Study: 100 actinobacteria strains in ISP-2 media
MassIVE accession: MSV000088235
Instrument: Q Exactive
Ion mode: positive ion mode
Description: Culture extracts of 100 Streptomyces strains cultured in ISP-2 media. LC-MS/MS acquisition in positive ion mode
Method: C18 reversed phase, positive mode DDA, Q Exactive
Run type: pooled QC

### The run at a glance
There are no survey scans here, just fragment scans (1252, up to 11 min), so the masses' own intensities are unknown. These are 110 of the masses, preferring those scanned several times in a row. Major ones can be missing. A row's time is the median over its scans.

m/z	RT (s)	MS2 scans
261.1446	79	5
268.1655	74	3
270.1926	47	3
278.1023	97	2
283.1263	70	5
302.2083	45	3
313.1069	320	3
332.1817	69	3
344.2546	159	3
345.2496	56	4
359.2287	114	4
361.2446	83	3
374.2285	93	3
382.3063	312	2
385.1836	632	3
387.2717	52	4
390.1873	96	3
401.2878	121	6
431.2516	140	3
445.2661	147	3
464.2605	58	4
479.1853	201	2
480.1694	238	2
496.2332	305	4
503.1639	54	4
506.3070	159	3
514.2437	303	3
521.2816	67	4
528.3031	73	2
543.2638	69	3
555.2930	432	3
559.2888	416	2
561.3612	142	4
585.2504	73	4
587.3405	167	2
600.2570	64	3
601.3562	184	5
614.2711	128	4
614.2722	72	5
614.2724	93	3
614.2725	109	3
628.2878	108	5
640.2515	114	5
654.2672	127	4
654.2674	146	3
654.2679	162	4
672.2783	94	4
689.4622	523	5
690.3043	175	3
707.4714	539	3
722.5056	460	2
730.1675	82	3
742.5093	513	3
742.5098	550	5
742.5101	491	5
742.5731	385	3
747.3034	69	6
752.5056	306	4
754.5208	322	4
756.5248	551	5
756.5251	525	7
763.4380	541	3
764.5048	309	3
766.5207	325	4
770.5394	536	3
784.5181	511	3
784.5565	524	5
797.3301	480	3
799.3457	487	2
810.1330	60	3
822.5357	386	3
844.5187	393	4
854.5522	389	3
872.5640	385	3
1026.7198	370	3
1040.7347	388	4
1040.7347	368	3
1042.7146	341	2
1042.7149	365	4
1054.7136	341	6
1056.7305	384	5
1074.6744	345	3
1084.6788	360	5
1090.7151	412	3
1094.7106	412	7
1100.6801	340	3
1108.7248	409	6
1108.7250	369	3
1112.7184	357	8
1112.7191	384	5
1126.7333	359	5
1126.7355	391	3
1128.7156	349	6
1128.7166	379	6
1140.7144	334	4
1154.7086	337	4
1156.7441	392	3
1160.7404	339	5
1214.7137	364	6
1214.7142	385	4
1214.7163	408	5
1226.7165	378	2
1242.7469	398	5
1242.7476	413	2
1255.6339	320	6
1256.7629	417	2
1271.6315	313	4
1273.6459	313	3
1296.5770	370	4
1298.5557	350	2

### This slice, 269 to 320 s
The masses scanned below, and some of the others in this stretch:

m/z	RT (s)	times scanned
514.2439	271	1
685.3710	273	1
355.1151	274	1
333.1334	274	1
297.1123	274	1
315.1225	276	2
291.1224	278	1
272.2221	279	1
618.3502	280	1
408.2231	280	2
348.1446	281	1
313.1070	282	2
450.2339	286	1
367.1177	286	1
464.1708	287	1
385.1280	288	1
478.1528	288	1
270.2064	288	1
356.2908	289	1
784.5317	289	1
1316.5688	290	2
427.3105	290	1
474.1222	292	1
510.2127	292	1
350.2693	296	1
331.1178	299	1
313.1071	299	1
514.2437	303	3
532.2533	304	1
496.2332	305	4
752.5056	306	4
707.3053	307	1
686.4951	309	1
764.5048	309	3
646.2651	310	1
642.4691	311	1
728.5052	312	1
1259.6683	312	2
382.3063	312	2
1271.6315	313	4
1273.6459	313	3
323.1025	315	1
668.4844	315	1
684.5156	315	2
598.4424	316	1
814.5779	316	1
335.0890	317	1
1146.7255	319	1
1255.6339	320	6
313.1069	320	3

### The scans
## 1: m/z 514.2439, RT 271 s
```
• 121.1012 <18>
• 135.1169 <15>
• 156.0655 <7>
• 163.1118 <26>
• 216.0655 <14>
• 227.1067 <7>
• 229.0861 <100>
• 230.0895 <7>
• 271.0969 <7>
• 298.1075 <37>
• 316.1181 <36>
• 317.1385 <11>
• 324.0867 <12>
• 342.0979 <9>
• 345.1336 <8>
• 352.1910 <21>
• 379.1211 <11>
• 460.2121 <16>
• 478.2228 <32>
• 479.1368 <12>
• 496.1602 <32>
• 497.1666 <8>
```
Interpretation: Likely formula C28H35NO8 ([M+H]+, ion C28H36NO8+).
Fragment ions: 478.2228 = C28H32NO6+ loss of 2 H2O | 460.2121 = C28H30NO5+ loss of 3 H2O | 352.1910 = C22H26NO3+ | 345.1336 = C19H21O6+ | 342.0979 = C18H16NO6+ | 324.0867 = C18H14NO5+ | 317.1385 = C18H21O5+ | 316.1181 = C17H18NO5+ | 298.1075 = C17H16NO4+ | 271.0969 = C16H15O4+ | 229.0861 = C14H13O3+ | 227.1067 = C15H15O2+ | 216.0655 = C12H10NO3+ | 163.1118 = C11H15O+ | 156.0655 = C7H10NO3+ | 135.1169 = C10H15+ | 121.1012 = C9H13+

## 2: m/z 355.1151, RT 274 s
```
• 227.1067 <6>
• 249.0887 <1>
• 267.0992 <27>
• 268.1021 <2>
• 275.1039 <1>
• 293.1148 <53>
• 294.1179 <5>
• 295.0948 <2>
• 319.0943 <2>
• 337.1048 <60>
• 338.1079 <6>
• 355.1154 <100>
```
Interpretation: Likely formula C18H20O6 ([M+Na]+, ion C18H20NaO6+).
Fragment ions: 355.1154 = precursor | 337.1048 = C18H18NaO5+ loss of H2O | 293.1148 = C17H18NaO3+ loss of CH2O3 | 267.0992 = C15H16NaO3+ loss of C3H4O3 | 227.1067 = C15H15O2+

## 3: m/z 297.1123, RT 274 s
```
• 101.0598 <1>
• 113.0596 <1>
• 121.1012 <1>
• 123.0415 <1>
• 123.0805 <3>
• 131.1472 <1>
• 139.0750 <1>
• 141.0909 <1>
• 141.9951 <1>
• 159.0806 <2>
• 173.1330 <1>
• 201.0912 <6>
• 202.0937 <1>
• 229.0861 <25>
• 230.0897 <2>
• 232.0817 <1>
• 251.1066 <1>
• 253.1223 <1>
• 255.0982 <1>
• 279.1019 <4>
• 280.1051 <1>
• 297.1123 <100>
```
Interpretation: Ion formula C18H17O4+; adduct and structure open.
Fragment ions: 297.1123 = precursor | 279.1019 = C18H15O3+ loss of H2O | 251.1066 = C17H15O2+ loss of CH2O2 | 229.0861 = C14H13O3+ loss of C4H4O | 201.0912 = C13H13O2+ loss of C5H4O2 | 159.0806 = C11H11O+ | 123.0805 = C8H11O+

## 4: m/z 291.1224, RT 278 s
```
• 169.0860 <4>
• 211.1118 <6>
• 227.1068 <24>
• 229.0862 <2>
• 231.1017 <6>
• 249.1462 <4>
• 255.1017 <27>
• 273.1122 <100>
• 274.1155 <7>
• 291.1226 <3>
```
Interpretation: Likely formula C16H18O5 ([M+H]+, ion C16H19O5+).
Fragment ions: 291.1226 = precursor | 273.1122 = C16H17O4+ loss of H2O | 255.1017 = C16H15O3+ loss of 2 H2O | 231.1017 = C14H15O3+ loss of C2H4O2 | 227.1068 = C15H15O2+ loss of CH2O2 + H2O | 211.1118 = C15H15O+ loss of CH4O4 | 169.0860 = C9H13O3+

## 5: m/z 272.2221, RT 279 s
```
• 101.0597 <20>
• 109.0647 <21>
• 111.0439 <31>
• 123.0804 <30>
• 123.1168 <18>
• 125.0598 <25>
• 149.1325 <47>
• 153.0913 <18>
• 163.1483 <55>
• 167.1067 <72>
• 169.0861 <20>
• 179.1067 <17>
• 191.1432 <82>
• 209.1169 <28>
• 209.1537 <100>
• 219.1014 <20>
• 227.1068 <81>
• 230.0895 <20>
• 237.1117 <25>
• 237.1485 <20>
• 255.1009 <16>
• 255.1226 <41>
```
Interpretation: Likely formula C15H26O3 ([M+NH4]+, ion C15H30NO3+).
Fragment ions: 209.1537 = C13H21O2+ | 191.1432 = C13H19O+ | 163.1483 = C12H19+ | 149.1325 = C11H17+ | 125.0598 = C7H9O2+ | 123.1168 = C9H15+ | 123.0804 = C8H11O+ | 111.0439 = C6H7O2+ | 109.0647 = C7H9O+ | 101.0597 = C5H9O2+

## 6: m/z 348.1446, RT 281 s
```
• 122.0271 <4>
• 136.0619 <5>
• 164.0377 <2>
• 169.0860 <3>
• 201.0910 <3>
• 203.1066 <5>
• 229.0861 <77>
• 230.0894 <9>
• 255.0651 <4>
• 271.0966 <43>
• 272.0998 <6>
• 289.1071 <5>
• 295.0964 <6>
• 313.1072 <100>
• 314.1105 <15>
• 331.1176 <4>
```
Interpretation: Likely formula C18H18O6 ([M+NH4]+, ion C18H22NO6+).
Candidates for C18H18O6 [M+NH4]+, with the chance of each: CCCC1(O)CC(=O)c2c(Cc3cc(O)cc(=O)o3)cccc2O1 (0.11) | Phaeochromycin B, CCCc1cc(O)c2c(c1-c1cc(O)cc(=O)o1)CC(O)CC2=O (0.04) | not listed (0.85)
Fragment ions: 313.1072 = C18H17O5+ loss of H2O + NH3 | 295.0964 = C18H15O4+ loss of 2 H2O + NH3 | 289.1071 = C16H17O5+ loss of C2H5NO | 271.0966 = C16H15O4+ loss of C2H7NO2 | 255.0651 = C15H11O4+ | 229.0861 = C14H13O3+ | 203.1066 = C13H15O2+

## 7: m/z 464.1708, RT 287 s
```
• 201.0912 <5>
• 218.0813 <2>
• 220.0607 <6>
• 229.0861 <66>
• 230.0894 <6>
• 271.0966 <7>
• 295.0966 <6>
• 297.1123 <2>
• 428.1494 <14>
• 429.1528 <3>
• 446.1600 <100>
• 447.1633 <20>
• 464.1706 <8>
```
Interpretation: Likely formula C26H25NO7 ([M+H]+, ion C26H26NO7+).
Fragment ions: 464.1706 = precursor | 446.1600 = C26H24NO6+ loss of H2O | 428.1494 = C26H22NO5+ loss of 2 H2O | 295.0966 = C18H15O4+ | 271.0966 = C16H15O4+ | 229.0861 = C14H13O3+ | 220.0607 = C11H10NO4+ | 201.0912 = C13H13O2+

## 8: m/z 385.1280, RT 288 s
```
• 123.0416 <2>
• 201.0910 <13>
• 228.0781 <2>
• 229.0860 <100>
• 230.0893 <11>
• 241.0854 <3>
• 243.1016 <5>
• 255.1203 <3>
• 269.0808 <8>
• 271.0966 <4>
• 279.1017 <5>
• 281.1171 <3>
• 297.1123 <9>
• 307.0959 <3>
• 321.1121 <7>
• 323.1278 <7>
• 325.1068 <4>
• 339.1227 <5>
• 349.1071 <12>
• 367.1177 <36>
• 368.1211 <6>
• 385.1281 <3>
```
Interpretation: Ion formula C21H21O7+; adduct and structure open.
Fragment ions: 385.1281 = precursor | 367.1177 = C21H19O6+ loss of H2O | 349.1071 = C21H17O5+ loss of 2 H2O | 339.1227 = C20H19O5+ loss of CH2O2 | 323.1278 = C20H19O4+ loss of CH2O3 | 321.1121 = C20H17O4+ loss of CH2O2 + H2O | 297.1123 = C18H17O4+ loss of C3H4O3 | 279.1017 = C18H15O3+ | 271.0966 = C16H15O4+ | 269.0808 = C16H13O4+ | 243.1016 = C15H15O3+ | 229.0860 = C14H13O3+ | 201.0910 = C13H13O2+

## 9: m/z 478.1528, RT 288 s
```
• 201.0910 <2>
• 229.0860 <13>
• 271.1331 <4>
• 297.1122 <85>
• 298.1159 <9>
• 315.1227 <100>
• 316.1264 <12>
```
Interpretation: Ion formula probably C23H28NO8S+.
Fragment ions: 315.1227 = C18H19O5+ | 297.1122 = C18H17O4+ | 229.0860 = C14H13O3+

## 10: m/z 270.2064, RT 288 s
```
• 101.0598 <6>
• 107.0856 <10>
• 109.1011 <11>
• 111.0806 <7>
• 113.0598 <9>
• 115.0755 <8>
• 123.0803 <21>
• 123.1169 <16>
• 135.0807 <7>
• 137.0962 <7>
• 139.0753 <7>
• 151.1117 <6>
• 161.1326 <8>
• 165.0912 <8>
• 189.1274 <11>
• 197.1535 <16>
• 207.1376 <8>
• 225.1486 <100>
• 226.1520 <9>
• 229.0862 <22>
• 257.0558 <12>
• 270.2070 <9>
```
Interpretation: Ion formula C15H28NO3+; adduct and structure open.
Fragment ions: 270.2070 = precursor | 225.1486 = C13H21O3+ loss of C2H7N | 207.1376 = C13H19O2+ | 197.1535 = C12H21O2+ loss of C3H7NO | 189.1274 = C13H17O+ | 161.1326 = C12H17+ | 151.1117 = C10H15O+ | 139.0753 = C8H11O2+ | 137.0962 = C9H13O+ | 135.0807 = C9H11O+ | 123.1169 = C9H15+ | 123.0803 = C8H11O+ | 115.0755 = C6H11O2+ | 113.0598 = C6H9O2+ | 111.0806 = C7H11O+ | 109.1011 = C8H13+ | 107.0856 = C8H11+ | 101.0598 = C5H9O2+

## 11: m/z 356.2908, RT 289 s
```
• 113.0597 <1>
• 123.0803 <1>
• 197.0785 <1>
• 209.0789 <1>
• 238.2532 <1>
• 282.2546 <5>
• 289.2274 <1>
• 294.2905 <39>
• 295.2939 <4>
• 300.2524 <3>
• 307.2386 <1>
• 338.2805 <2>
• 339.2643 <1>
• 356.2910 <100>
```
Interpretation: Likely formula C19H37N3O3 ([M+H]+, ion C19H38N3O3+).
Fragment ions: 356.2910 = precursor | 338.2805 = C19H36N3O2+ loss of H2O | 300.2524 = C17H34NO3+ loss of C2H4N2 | 294.2905 = C18H36N3+ loss of CH2O3 | 282.2546 = C16H32N3O+ loss of C3H6O2

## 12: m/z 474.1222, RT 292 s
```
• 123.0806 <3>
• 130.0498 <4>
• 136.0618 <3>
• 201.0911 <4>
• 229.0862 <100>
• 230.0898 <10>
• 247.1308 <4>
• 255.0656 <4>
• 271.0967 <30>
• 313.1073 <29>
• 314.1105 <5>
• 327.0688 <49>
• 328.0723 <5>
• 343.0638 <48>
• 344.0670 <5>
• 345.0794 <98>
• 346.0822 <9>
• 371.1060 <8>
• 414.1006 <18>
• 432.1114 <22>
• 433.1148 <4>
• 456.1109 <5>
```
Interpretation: Likely formula C23H23NO8S ([M+H]+, ion C23H24NO8S+).
Fragment ions: 456.1109 = C23H22NO7S+ loss of H2O | 432.1114 = C21H22NO7S+ loss of C2H2O | 414.1006 = C21H20NO6S+ loss of C2H4O2 | 345.0794 = C18H17O5S+ | 343.0638 = C18H15O5S+ | 327.0688 = C18H15O4S+ | 313.1073 = C18H17O5+ | 271.0967 = C16H15O4+ | 255.0656 = C15H11O4+ | 229.0862 = C14H13O3+ | 201.0911 = C13H13O2+

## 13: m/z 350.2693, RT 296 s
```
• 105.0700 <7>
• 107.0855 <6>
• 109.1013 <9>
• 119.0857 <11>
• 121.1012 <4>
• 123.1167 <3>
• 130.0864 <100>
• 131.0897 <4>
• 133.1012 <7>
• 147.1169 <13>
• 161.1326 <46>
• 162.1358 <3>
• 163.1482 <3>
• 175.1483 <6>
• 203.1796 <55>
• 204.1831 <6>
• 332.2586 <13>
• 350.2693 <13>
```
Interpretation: Ion formula C21H36NO3+; adduct and structure open.
Fragment ions: 350.2693 = precursor | 332.2586 = C21H34NO2+ loss of H2O | 203.1796 = C15H23+ | 175.1483 = C13H19+ | 161.1326 = C12H17+ | 147.1169 = C11H15+ | 133.1012 = C10H13+ | 130.0864 = C6H12NO2+ | 119.0857 = C9H11+ | 109.1013 = C8H13+ | 107.0855 = C8H11+ | 105.0700 = C8H9+

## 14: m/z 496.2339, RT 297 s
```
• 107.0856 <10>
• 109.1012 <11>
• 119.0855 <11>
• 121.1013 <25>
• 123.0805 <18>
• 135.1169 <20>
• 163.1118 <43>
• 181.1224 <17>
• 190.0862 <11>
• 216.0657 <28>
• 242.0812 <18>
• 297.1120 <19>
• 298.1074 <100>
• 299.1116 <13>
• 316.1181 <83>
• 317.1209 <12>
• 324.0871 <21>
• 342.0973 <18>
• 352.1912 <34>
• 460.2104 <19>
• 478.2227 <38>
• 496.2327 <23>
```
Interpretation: Ion formula C28H34NO7+; adduct and structure open.
Fragment ions: 496.2327 = precursor | 478.2227 = C28H32NO6+ loss of H2O | 460.2104 = C28H30NO5+ loss of 2 H2O | 352.1912 = C22H26NO3+ | 342.0973 = C18H16NO6+ | 324.0871 = C18H14NO5+ | 316.1181 = C17H18NO5+ | 298.1074 = C17H16NO4+ | 297.1120 = C18H17O4+ | 242.0812 = C14H12NO3+ | 216.0657 = C12H10NO3+ | 190.0862 = C11H12NO2+ | 181.1224 = C11H17O2+ | 163.1118 = C11H15O+ | 135.1169 = C10H15+ | 123.0805 = C8H11O+ | 121.1013 = C9H13+ | 119.0855 = C9H11+ | 109.1012 = C8H13+ | 107.0856 = C8H11+

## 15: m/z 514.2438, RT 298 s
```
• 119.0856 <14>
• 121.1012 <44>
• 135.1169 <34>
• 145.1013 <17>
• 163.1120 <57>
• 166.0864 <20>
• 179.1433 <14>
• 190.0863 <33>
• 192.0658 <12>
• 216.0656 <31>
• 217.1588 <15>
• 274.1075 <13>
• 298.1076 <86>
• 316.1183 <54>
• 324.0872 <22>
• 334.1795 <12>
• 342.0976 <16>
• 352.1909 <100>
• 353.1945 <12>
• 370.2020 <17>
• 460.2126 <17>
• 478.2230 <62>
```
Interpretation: Likely formula C28H35NO8 ([M+H]+, ion C28H36NO8+).
Candidates for C28H35NO8 [M+H]+, with the chance of each: CCC1C=CC(O)C(C)OC(=O)C(C)=CCC(=O)Nc2cc(O)cc3c2OC2(CC1)CC(=O)C(C)C3O2 (0.10) | CCC1C=CC(C(C)O)OC(=O)C(C)=CCC(=O)Nc2cc(O)cc3c2OC2(CC1)CC(=O)C(C)C3O2 (0.04) | not listed (0.86)
Fragment ions: 478.2230 = C28H32NO6+ loss of 2 H2O | 460.2126 = C28H30NO5+ loss of 3 H2O | 370.2020 = C22H28NO4+ | 352.1909 = C22H26NO3+ | 342.0976 = C18H16NO6+ | 334.1795 = C22H24NO2+ | 324.0872 = C18H14NO5+ | 316.1183 = C17H18NO5+ | 298.1076 = C17H16NO4+ | 274.1075 = C15H16NO4+ | 217.1588 = C15H21O+ | 216.0656 = C12H10NO3+ | 192.0658 = C10H10NO3+ | 190.0863 = C11H12NO2+ | 179.1433 = C12H19O+ | 166.0864 = C9H12NO2+ | 163.1120 = C11H15O+ | 145.1013 = C11H13+ | 135.1169 = C10H15+ | 121.1012 = C9H13+ | 119.0856 = C9H11+

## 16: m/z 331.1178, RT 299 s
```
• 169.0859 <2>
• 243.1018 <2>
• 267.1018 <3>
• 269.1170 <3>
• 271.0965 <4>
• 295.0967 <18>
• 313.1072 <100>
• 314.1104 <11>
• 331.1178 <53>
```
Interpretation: Likely formula C18H18O6 ([M+H]+, ion C18H19O6+).
Fragment ions: 331.1178 = precursor | 313.1072 = C18H17O5+ loss of H2O | 295.0967 = C18H15O4+ loss of 2 H2O | 271.0965 = C16H15O4+ loss of C2H4O2

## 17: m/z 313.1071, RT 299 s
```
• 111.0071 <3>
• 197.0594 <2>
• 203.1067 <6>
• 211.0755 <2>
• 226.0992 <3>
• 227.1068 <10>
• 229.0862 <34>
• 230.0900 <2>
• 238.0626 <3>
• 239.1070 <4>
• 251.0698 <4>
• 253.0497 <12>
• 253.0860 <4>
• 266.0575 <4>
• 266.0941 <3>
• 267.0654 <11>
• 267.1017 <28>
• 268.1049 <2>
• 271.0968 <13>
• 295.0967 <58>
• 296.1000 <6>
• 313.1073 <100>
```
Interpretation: Comes out with scan 16, and together they fit one molecule, C18H18O6, as [M+H]+ there and [M+H-H2O]+ here. The ion is then C18H17O5+.
Fragment ions: 313.1073 = precursor | 295.0967 = C18H15O4+ loss of H2O | 271.0968 = C16H15O4+ loss of C2H2O | 267.1017 = C17H15O3+ loss of CH2O2 | 267.0654 = C16H11O4+ loss of C2H6O | 253.0860 = C16H13O3+ loss of C2H4O2 | 253.0497 = C15H9O4+ loss of C3H8O | 251.0698 = C16H11O3+ loss of C2H6O2 | 239.1070 = C16H15O2+ loss of C2H2O3 | 229.0862 = C14H13O3+ loss of C4H4O2 | 227.1068 = C15H15O2+ loss of C3H2O3 | 111.0071 = C5H3O3+

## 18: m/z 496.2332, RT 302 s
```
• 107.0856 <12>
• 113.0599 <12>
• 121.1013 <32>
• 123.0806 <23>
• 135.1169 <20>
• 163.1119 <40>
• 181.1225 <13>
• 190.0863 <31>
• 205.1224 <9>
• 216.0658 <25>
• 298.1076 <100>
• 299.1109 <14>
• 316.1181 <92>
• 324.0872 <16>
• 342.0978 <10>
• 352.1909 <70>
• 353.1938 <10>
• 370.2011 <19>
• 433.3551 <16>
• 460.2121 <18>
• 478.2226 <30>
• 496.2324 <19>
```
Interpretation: Appears at about the same time as scan 15, and together they fit one molecule, C28H35NO8, as [M+H]+ there and [M+H-H2O]+ here. That would make the ion C28H34NO7+.
Fragment ions: 496.2324 = precursor | 478.2226 = C28H32NO6+ loss of H2O | 460.2121 = C28H30NO5+ loss of 2 H2O | 370.2011 = C22H28NO4+ | 352.1909 = C22H26NO3+ | 342.0978 = C18H16NO6+ | 324.0872 = C18H14NO5+ | 316.1181 = C17H18NO5+ | 298.1076 = C17H16NO4+ | 216.0658 = C12H10NO3+ | 205.1224 = C13H17O2+ | 190.0863 = C11H12NO2+ | 181.1225 = C11H17O2+ | 163.1119 = C11H15O+ | 135.1169 = C10H15+ | 123.0806 = C8H11O+ | 121.1013 = C9H13+ | 113.0599 = C6H9O2+ | 107.0856 = C8H11+

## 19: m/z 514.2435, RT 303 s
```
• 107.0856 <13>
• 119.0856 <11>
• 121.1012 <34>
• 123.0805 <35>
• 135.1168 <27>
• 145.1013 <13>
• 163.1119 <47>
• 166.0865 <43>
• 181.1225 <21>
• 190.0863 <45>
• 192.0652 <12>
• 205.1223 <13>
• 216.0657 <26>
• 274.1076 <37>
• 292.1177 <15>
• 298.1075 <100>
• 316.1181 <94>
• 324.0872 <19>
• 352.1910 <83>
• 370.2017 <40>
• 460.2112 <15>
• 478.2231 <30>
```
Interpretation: Likely formula C28H35NO8 ([M+H]+, ion C28H36NO8+).
Candidates for C28H35NO8 [M+H]+, with the chance of each: CCC1C=CC(O)C(C)OC(=O)C(C)=CCC(=O)Nc2cc(O)cc3c2OC2(CC1)CC(=O)C(C)C3O2 (0.10) | CCC1C=CC(C(C)O)OC(=O)C(C)=CCC(=O)Nc2cc(O)cc3c2OC2(CC1)CC(=O)C(C)C3O2 (0.04) | not listed (0.86)
Fragment ions: 478.2231 = C28H32NO6+ loss of 2 H2O | 460.2112 = C28H30NO5+ loss of 3 H2O | 370.2017 = C22H28NO4+ | 352.1910 = C22H26NO3+ | 324.0872 = C18H14NO5+ | 316.1181 = C17H18NO5+ | 298.1075 = C17H16NO4+ | 292.1177 = C15H18NO5+ | 274.1076 = C15H16NO4+ | 216.0657 = C12H10NO3+ | 205.1223 = C13H17O2+ | 192.0652 = C10H10NO3+ | 190.0863 = C11H12NO2+ | 181.1225 = C11H17O2+ | 166.0865 = C9H12NO2+ | 163.1119 = C11H15O+ | 145.1013 = C11H13+ | 135.1168 = C10H15+ | 123.0805 = C8H11O+ | 121.1012 = C9H13+ | 119.0856 = C9H11+ | 107.0856 = C8H11+

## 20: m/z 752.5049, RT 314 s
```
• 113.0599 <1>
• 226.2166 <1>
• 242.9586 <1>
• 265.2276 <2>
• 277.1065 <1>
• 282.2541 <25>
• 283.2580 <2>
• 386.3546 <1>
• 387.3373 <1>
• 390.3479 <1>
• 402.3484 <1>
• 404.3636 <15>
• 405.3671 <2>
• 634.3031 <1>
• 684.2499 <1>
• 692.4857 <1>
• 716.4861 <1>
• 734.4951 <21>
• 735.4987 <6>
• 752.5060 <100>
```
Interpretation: Ion C42H64F2N7O3+; neutral C42H63F2N7O3, RDBE 14; structure open.
Fragment ions: 752.5060 = precursor | 734.4951 = C42H62F2N7O2+ loss of H2O | 282.2541 = C16H32N3O+ | 226.2166 = C14H28NO+

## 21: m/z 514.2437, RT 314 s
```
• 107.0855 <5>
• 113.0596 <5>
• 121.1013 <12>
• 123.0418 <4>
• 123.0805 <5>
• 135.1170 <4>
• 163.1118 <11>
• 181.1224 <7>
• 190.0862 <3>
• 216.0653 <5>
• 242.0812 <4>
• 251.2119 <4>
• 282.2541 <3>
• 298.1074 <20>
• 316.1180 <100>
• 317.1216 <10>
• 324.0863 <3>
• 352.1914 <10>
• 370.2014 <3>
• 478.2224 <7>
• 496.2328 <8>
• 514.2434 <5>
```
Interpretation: Likely formula C28H35NO8 ([M+H]+, ion C28H36NO8+).
Candidates for C28H35NO8 [M+H]+, with the chance of each: CCC1C=CC(O)C(C)OC(=O)C(C)=CCC(=O)Nc2cc(O)cc3c2OC2(CC1)CC(=O)C(C)C3O2 (0.10) | CCC1C=CC(C(C)O)OC(=O)C(C)=CCC(=O)Nc2cc(O)cc3c2OC2(CC1)CC(=O)C(C)C3O2 (0.04) | not listed (0.86)
Fragment ions: 514.2434 = precursor | 496.2328 = C28H34NO7+ loss of H2O | 478.2224 = C28H32NO6+ loss of 2 H2O | 352.1914 = C22H26NO3+ | 316.1180 = C17H18NO5+ | 298.1074 = C17H16NO4+ | 216.0653 = C12H10NO3+ | 181.1224 = C11H17O2+ | 163.1118 = C11H15O+ | 135.1170 = C10H15+ | 123.0805 = C8H11O+ | 121.1013 = C9H13+ | 113.0596 = C6H9O2+ | 107.0855 = C8H11+

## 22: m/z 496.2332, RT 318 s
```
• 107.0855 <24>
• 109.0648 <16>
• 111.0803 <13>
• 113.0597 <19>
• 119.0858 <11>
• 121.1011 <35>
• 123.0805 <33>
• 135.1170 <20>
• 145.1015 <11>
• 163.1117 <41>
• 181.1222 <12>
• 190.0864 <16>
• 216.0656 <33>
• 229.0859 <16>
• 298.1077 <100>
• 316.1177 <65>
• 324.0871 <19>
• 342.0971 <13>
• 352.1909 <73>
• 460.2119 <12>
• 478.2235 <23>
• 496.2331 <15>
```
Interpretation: This mass peaks at the same time as that of scan 15, and the two masses fit one molecule, C28H35NO8, as [M+H]+ there and [M+H-H2O]+ here. So this ion is probably C28H34NO7+.
Fragment ions: 496.2331 = precursor | 478.2235 = C28H32NO6+ loss of H2O | 460.2119 = C28H30NO5+ loss of 2 H2O | 352.1909 = C22H26NO3+ | 342.0971 = C18H16NO6+ | 324.0871 = C18H14NO5+ | 316.1177 = C17H18NO5+ | 298.1077 = C17H16NO4+ | 229.0859 = C14H13O3+ | 216.0656 = C12H10NO3+ | 190.0864 = C11H12NO2+ | 181.1222 = C11H17O2+ | 163.1117 = C11H15O+ | 145.1015 = C11H13+ | 135.1170 = C10H15+ | 123.0805 = C8H11O+ | 121.1011 = C9H13+ | 119.0858 = C9H11+ | 113.0597 = C6H9O2+ | 111.0803 = C7H11O+ | 109.0648 = C7H9O+ | 107.0855 = C8H11+

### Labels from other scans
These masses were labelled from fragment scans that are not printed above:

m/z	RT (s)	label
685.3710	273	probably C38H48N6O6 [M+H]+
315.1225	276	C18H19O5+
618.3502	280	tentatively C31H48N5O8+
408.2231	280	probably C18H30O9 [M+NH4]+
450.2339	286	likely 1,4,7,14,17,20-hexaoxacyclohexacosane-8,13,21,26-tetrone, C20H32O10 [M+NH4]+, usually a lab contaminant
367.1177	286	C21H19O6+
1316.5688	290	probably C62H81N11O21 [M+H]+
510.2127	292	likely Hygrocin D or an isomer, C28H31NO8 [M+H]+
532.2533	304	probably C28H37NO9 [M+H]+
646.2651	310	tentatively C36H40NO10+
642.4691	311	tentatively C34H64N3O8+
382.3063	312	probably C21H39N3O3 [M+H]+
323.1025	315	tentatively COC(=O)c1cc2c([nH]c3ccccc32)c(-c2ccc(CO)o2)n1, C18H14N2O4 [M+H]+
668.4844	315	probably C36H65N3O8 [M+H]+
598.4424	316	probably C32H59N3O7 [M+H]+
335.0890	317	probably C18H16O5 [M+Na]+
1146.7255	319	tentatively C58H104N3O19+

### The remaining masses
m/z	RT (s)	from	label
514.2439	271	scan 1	probably C28H35NO8 [M+H]+
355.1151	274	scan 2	probably C18H20O6 [M+Na]+
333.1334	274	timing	probably [M+H]+ of the molecule that gives 355.1151 (C18H20O6)
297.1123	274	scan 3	C18H17O4+
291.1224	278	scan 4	probably C16H18O5 [M+H]+
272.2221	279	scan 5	probably C15H26O3 [M+NH4]+
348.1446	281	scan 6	probably C18H18O6 [M+NH4]+
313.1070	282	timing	probably [M+H-H2O]+ of the molecule that gives 348.1446 (C18H18O6)
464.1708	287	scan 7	probably C26H25NO7 [M+H]+
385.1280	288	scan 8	C21H21O7+
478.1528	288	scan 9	tentatively C23H28NO8S+
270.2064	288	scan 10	C15H28NO3+
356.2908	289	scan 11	probably C19H37N3O3 [M+H]+
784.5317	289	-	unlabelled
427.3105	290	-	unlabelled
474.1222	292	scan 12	probably C23H23NO8S [M+H]+
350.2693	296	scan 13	C21H36NO3+
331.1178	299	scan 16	probably C18H18O6 [M+H]+
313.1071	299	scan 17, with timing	probably [M+H-H2O]+ of the molecule that gives 331.1178 (C18H18O6)
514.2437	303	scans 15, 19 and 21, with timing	probably [M+H-H2O]+ of the molecule that gives 532.2533 (C28H37NO9)
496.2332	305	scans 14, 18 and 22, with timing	probably [M+H-2H2O]+ of the molecule that gives 532.2533 (C28H37NO9)
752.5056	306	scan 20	C42H64F2N7O3+
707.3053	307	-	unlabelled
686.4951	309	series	probably a PEG-type polymer or detergent, in a series with steps of C2H4O
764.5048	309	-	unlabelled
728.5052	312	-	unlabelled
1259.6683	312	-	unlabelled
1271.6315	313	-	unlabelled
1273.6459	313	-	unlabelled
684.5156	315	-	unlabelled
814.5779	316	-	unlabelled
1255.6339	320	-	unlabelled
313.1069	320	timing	probably [M+H]+ of the molecule that gives 335.0890 (C18H16O5)

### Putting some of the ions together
- At 274 s, 2 masses probably come from one molecule, C18H20O6: 355.1151 [M+Na]+ and 333.1334 [M+H]+.
- At 281 s, 2 masses probably come from one molecule, C18H18O6: 348.1446 [M+NH4]+ and 313.1070 [M+H-H2O]+.
- At 299 s, 2 masses probably come from one molecule, C18H18O6: 331.1178 [M+H]+ and 313.1071 [M+H-H2O]+.
- At 304 s, 3 masses probably come from one molecule, C28H37NO9: 532.2533 [M+H]+, 514.2437 [M+H-H2O]+ and 496.2332 [M+H-2H2O]+.
- At 317 s, 2 masses probably come from one molecule, C18H16O5: 335.0890 [M+Na]+ and 313.1069 [M+H]+.